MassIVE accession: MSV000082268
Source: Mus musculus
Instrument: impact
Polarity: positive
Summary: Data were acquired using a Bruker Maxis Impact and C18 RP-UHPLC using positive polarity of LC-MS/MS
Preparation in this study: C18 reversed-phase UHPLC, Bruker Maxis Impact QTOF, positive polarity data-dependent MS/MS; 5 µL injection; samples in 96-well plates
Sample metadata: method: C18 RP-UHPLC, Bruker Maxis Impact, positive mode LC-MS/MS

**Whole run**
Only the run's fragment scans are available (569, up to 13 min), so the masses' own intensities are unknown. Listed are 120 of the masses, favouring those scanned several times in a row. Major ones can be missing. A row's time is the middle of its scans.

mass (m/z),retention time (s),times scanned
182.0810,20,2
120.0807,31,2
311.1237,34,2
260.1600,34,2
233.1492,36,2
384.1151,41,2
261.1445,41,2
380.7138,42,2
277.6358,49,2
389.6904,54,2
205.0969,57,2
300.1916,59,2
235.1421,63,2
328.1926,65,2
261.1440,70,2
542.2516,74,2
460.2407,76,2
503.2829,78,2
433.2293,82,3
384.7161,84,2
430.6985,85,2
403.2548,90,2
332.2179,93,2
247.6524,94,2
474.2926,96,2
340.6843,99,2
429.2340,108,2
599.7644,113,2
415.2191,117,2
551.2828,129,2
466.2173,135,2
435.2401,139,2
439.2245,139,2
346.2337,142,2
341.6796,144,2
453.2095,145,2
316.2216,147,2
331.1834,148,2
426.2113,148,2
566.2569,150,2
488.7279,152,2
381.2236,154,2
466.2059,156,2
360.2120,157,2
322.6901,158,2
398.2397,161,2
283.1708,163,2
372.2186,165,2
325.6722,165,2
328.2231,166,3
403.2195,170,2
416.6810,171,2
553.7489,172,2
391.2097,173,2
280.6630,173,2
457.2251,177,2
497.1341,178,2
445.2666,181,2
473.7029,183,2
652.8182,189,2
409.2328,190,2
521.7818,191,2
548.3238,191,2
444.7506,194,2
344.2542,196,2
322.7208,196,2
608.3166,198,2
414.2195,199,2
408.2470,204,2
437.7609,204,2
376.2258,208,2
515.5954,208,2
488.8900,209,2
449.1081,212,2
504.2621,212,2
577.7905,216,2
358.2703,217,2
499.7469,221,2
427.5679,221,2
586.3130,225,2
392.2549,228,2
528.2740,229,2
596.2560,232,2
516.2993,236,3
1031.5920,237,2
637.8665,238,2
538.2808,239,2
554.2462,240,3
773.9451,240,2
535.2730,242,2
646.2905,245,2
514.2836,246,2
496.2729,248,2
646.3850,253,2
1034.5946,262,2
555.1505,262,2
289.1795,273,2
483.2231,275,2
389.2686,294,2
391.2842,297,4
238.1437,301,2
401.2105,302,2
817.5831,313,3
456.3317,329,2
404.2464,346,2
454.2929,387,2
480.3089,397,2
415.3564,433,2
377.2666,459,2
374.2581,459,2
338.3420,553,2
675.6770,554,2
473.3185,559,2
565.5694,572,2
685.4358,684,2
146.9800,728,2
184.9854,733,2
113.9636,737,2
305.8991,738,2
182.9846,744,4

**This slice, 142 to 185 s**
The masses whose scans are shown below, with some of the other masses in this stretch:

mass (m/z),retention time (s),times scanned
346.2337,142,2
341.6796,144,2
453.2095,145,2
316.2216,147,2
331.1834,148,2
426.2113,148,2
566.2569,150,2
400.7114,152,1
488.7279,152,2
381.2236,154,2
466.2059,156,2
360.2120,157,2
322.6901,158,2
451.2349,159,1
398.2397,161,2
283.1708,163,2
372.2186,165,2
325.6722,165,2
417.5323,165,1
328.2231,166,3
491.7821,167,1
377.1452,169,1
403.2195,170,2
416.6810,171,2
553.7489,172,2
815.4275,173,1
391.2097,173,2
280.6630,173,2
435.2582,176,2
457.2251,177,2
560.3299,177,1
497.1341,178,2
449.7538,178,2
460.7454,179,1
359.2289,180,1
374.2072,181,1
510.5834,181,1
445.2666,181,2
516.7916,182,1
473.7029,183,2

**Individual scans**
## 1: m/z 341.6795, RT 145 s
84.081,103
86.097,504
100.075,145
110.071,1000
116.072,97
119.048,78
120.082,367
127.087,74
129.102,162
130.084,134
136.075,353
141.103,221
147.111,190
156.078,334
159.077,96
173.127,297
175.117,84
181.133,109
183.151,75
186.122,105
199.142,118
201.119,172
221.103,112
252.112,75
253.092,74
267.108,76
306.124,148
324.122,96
Low-mass fragments fit 136.075 C8H10NO+, 127.087 C6H11N2O+, 110.071 C5H8N3+, 100.075 C5H10NO+, 84.081 C5H10N+.

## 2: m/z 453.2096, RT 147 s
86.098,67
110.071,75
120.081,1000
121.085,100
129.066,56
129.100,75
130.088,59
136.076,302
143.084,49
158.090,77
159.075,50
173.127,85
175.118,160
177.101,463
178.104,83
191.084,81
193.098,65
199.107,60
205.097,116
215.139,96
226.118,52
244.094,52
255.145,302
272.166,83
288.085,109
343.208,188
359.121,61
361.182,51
Low-mass fragments fit 136.076 C8H10NO+, 129.066 C5H9N2O2+, 110.071 C5H8N3+.

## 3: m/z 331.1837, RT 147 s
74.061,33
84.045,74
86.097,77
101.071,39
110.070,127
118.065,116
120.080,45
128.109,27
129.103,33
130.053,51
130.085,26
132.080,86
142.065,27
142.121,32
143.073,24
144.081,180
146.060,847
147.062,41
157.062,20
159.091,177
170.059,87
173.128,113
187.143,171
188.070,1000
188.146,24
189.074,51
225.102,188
Low-mass fragments fit 159.091 C10H11N2+, 144.081 C10H10N+, 118.065 C8H8N+.

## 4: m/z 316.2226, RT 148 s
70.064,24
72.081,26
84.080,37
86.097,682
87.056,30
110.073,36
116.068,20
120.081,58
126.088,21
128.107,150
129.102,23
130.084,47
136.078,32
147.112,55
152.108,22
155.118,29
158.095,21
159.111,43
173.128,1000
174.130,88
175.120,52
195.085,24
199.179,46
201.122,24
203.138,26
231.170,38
C15H30N3O4+; most likely C15H29N3O4 as [M+H]+. No structure assigned. This scan alone may not settle the call.
Peaks: 173.128 C8H17N2O2+; 147.112 C6H15N2O2+; 128.107 C7H14NO+; 86.097 C5H12N+

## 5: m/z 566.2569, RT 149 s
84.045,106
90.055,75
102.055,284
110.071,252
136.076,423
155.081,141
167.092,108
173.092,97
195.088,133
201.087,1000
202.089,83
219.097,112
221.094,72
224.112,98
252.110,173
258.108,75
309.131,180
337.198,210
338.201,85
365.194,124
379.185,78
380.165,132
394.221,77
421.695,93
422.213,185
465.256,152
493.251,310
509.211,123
Tentative composition C24H36N7O9+.
Peaks: 509.211 C22H31N5O9+•; 493.251 C23H35N5O7+•; 465.256 C22H35N5O6+•; 380.165 C14H26N3O9+; 365.194 C16H25N6O4+; 337.198 C15H25N6O3+; 309.131 C12H17N6O4+; 258.108 C10H16N3O5+; 224.112 C8H18NO6+; 219.097 C8H15N2O5+; 201.087 C8H13N2O4+; 195.088 C8H11N4O2+; 173.092 C7H13N2O3+; 167.092 C7H11N4O+; 155.081 C7H11N2O2+; 136.076 C8H10NO+; 110.071 C5H8N3+; 102.055 C4H8NO2+; 90.055 C3H8NO2+; 84.045 C4H6NO+

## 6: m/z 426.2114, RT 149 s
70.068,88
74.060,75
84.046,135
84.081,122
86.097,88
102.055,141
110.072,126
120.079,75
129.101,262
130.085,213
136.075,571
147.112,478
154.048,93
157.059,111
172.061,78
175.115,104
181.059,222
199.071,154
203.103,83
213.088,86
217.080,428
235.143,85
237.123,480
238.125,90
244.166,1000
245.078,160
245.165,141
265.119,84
Low-mass fragments fit 136.075 C8H10NO+, 102.055 C4H8NO2+, 86.097 C5H12N+, 84.081 C5H10N+, 74.060 C3H8NO+.

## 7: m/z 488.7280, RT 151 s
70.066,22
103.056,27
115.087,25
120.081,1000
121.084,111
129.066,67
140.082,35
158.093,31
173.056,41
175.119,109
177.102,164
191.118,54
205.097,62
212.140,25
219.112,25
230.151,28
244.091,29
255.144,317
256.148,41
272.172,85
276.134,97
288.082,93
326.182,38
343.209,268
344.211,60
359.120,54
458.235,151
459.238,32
Low-mass fragments fit 129.066 C5H9N2O2+.

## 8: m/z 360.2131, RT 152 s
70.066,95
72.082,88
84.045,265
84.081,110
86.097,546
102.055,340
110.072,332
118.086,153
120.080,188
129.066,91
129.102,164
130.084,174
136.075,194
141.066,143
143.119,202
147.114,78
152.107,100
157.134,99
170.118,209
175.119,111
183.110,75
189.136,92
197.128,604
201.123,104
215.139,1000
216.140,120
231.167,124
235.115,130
Tentatively Glu-Val-Leu, CC(C)CC(NC(=O)C(NC(=O)C(N)CCC(=O)O)C(C)C)C(=O)O or a related isomer (C16H29N3O6, [M+H]+).
Peaks: 215.139 C10H19N2O3+; 201.123 C9H17N2O3+; 197.128 C10H17N2O2+; 170.118 C9H16NO2+; 157.134 C8H17N2O+; 152.107 C9H14NO+; 143.119 C7H15N2O+; 141.066 C6H9N2O2+; 136.075 C8H10NO+; 129.066 C5H9N2O2+; 118.086 C5H12NO2+; 110.072 C5H8N3+; 102.055 C4H8NO2+; 86.097 C5H12N+; 84.081 C5H10N+; 84.045 C4H6NO+
Chance of each structure for C16H29N3O6 [M+H]+: 11% Glu-Val-Leu, CC(C)CC(NC(=O)C(NC(=O)C(N)CCC(=O)O)C(C)C)C(=O)O; 9% Glu-Leu-Val, CC(C)CC(NC(=O)C(N)CCC(=O)O)C(=O)NC(C(=O)O)C(C)C; 4% Glu-Val-Ile, CCC(C)C(NC(=O)C(NC(=O)C(N)CCC(=O)O)C(C)C)C(=O)O; 4% Glu-Ile-Val, CCC(C)C(NC(=O)C(N)CCC(=O)O)C(=O)NC(C(=O)O)C(C)C; 72% other

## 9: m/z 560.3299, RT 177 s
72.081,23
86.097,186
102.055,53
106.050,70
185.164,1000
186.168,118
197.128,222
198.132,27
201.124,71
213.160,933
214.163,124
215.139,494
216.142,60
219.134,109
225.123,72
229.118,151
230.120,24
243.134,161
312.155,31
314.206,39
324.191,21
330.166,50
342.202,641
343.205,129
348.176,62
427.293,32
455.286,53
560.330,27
Tentatively CCC(C)C(NC(=O)C(NC(=O)C(CC(C)C)NC(=O)C(N)CCC(=O)O)C(C)C)C(=O)NC(CO)C(=O)O or a related isomer (C25H45N5O9, [M+H]+).
Peaks: 560.330 precursor; 455.286 C22H39N4O6+; 348.176 C14H26N3O7+; 342.202 C16H28N3O5+; 330.166 C14H24N3O6+; 243.134 C11H19N2O4+; 229.118 C10H17N2O4+; 225.123 C11H17N2O3+; 219.134 C9H19N2O4+; 215.139 C10H19N2O3+; 213.160 C11H21N2O2+; 201.124 C9H17N2O3+; 197.128 C10H17N2O2+; 185.164 C10H21N2O+; 106.050 C3H8NO3+; 102.055 C4H8NO2+; 86.097 C5H12N+

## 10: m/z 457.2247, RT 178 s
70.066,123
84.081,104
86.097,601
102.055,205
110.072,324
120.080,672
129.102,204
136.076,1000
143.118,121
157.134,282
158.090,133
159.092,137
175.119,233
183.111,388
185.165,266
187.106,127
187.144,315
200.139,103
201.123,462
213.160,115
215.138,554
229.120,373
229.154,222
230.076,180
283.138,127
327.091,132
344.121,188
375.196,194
Low-mass fragments fit 157.134 C8H17N2O+, 143.118 C7H15N2O+, 136.076 C8H10NO+, 102.055 C4H8NO2+, 86.097 C5H12N+, 84.081 C5H10N+.

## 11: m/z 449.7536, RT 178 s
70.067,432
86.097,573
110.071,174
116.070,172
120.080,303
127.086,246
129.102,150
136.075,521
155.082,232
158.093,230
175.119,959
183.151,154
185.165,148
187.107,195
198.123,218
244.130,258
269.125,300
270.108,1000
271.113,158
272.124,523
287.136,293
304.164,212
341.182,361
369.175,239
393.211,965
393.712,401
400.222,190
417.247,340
Low-mass fragments fit 155.082 C7H11N2O2+, 136.075 C8H10NO+, 116.070 C5H10NO2+, 110.071 C5H8N3+.

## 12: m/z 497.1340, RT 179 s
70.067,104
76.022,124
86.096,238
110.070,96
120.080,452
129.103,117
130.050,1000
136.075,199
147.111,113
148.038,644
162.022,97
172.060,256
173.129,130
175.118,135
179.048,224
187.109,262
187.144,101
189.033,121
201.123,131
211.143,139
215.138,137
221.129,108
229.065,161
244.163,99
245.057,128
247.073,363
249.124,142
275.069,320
Tentative composition C20H25N4O9S+.
Peaks: 247.073 C15H9N3O+•; 221.129 C12H17N2O2+; 201.123 C9H17N2O3+; 187.144 C9H19N2O2+; 175.118 C6H15N4O2+; 173.129 C8H17N2O2+; 172.060 C7H10NO4+; 162.022 C5H8NO3S+; 148.038 C8H6NO2+; 136.075 C8H10NO+; 130.050 C5H8NO3+; 110.070 C5H8N3+; 86.096 C5H12N+; 76.022 C2H6NS+

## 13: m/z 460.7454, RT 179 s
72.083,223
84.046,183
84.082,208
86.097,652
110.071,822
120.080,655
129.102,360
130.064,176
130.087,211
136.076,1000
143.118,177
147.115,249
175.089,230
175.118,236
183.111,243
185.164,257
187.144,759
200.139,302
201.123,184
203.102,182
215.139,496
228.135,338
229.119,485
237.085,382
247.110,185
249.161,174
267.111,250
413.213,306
Low-mass fragments fit 143.118 C7H15N2O+, 136.076 C8H10NO+, 130.087 C6H12NO2+, 130.064 C9H8N+, 110.071 C5H8N3+, 86.097 C5H12N+.

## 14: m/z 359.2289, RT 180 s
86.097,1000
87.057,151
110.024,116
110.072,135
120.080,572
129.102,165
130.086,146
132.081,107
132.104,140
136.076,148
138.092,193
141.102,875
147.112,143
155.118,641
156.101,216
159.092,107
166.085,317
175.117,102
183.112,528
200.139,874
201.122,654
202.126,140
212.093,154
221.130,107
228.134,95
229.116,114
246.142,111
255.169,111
Composition C16H31N4O5+; not identified further. Likely class: Polypeptides.
Peaks: 255.169 C13H23N2O3+; 228.134 C10H18N3O3+; 212.093 C13H12N2O+•; 201.122 C9H17N2O3+; 200.139 C9H18N3O2+; 183.112 C9H15N2O2+; 166.085 C9H12NO2+; 159.092 C10H11N2+; 156.101 C8H14NO2+; 155.118 C8H15N2O+; 147.112 C6H15N2O2+; 141.102 C7H13N2O+; 138.092 C8H12NO+; 136.076 C8H10NO+; 132.081 C9H10N+; 130.086 C6H12NO2+; 110.072 C5H8N3+; 110.024 C5H4NO2+

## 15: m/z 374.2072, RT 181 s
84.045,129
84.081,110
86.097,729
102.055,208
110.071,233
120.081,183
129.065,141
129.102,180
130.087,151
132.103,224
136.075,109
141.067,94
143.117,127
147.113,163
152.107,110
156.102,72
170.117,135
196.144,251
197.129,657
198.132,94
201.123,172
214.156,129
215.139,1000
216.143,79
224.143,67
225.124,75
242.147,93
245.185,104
Tentative composition C20H28N3O4+. This ion alone may not settle the call.
Peaks: 225.124 C11H17N2O3+; 224.143 C16H18N+; 215.139 C10H19N2O3+; 201.123 C9H17N2O3+; 197.129 C10H17N2O2+; 196.144 C10H18N3O+; 170.117 C9H16NO2+; 156.102 C8H14NO2+; 152.107 C9H14NO+; 147.113 C6H15N2O2+; 143.117 C7H15N2O+; 141.067 C6H9N2O2+; 136.075 C8H10NO+; 132.103 C6H14NO2+; 130.087 C6H12NO2+; 129.065 C5H9N2O2+; 110.071 C5H8N3+; 102.055 C4H8NO2+; 86.097 C5H12N+; 84.081 C5H10N+

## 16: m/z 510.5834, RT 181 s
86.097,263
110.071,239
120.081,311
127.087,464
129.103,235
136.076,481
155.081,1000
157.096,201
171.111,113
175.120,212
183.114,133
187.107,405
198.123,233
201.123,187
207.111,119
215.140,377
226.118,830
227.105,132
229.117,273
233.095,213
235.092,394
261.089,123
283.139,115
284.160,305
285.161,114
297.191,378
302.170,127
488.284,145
Low-mass fragments fit 155.081 C7H11N2O2+, 136.076 C8H10NO+, 127.087 C6H11N2O+, 110.071 C5H8N3+, 86.097 C5H12N+.

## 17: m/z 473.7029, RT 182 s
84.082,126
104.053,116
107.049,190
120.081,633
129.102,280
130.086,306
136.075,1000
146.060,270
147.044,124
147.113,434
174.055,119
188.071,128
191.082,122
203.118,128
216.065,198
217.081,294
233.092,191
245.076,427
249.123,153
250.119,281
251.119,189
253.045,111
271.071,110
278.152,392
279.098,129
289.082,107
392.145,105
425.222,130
Low-mass fragments fit 147.113 C6H15N2O2+, 136.075 C8H10NO+, 130.086 C6H12NO2+, 107.049 C7H7O+.

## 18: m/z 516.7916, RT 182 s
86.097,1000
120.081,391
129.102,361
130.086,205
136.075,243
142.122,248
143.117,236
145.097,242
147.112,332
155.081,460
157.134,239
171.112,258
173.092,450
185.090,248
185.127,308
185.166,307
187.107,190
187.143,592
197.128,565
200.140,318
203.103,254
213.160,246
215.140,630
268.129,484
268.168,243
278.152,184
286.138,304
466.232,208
Low-mass fragments fit 173.092 C7H13N2O3+, 157.134 C8H17N2O+, 147.112 C6H15N2O2+, 145.097 C6H13N2O2+, 142.122 C8H16NO+, 136.075 C8H10NO+, 130.086 C6H12NO2+.

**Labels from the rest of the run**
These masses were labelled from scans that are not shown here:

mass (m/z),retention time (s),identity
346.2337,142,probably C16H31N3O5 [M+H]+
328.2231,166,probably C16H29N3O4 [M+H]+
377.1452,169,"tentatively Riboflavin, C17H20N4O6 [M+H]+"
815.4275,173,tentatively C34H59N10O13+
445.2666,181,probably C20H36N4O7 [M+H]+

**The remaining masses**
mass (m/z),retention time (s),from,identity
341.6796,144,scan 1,unlabelled
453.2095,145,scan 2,unlabelled
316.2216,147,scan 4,probably C15H29N3O4 [M+H]+
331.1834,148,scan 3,unlabelled
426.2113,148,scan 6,unlabelled
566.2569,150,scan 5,tentatively C24H36N7O9+
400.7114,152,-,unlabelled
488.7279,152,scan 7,unlabelled
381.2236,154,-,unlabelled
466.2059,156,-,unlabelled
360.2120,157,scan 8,"tentatively Glu-Val-Leu or an isomer, C16H29N3O6 [M+H]+"
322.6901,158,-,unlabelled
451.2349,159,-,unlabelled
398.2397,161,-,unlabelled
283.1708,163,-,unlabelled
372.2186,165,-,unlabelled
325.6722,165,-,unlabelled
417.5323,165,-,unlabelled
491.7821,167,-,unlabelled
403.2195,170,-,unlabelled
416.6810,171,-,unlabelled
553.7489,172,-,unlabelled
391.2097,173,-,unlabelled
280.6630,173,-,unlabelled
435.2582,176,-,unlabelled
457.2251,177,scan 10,unlabelled
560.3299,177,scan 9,"tentatively CCC(C)C(NC(=O)C(NC(=O)C(CC(C)C)NC(=O)C(N)CCC(=O)O)C(C)C)C(=O)NC(CO)C(=O)O or an isomer, C25H45N5O9 [M+H]+"
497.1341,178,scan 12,tentatively C20H25N4O9S+
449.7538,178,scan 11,unlabelled
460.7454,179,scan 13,unlabelled
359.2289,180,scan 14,C16H31N4O5+
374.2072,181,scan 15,tentatively C20H28N3O4+
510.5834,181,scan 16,unlabelled
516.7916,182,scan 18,unlabelled
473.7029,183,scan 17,unlabelled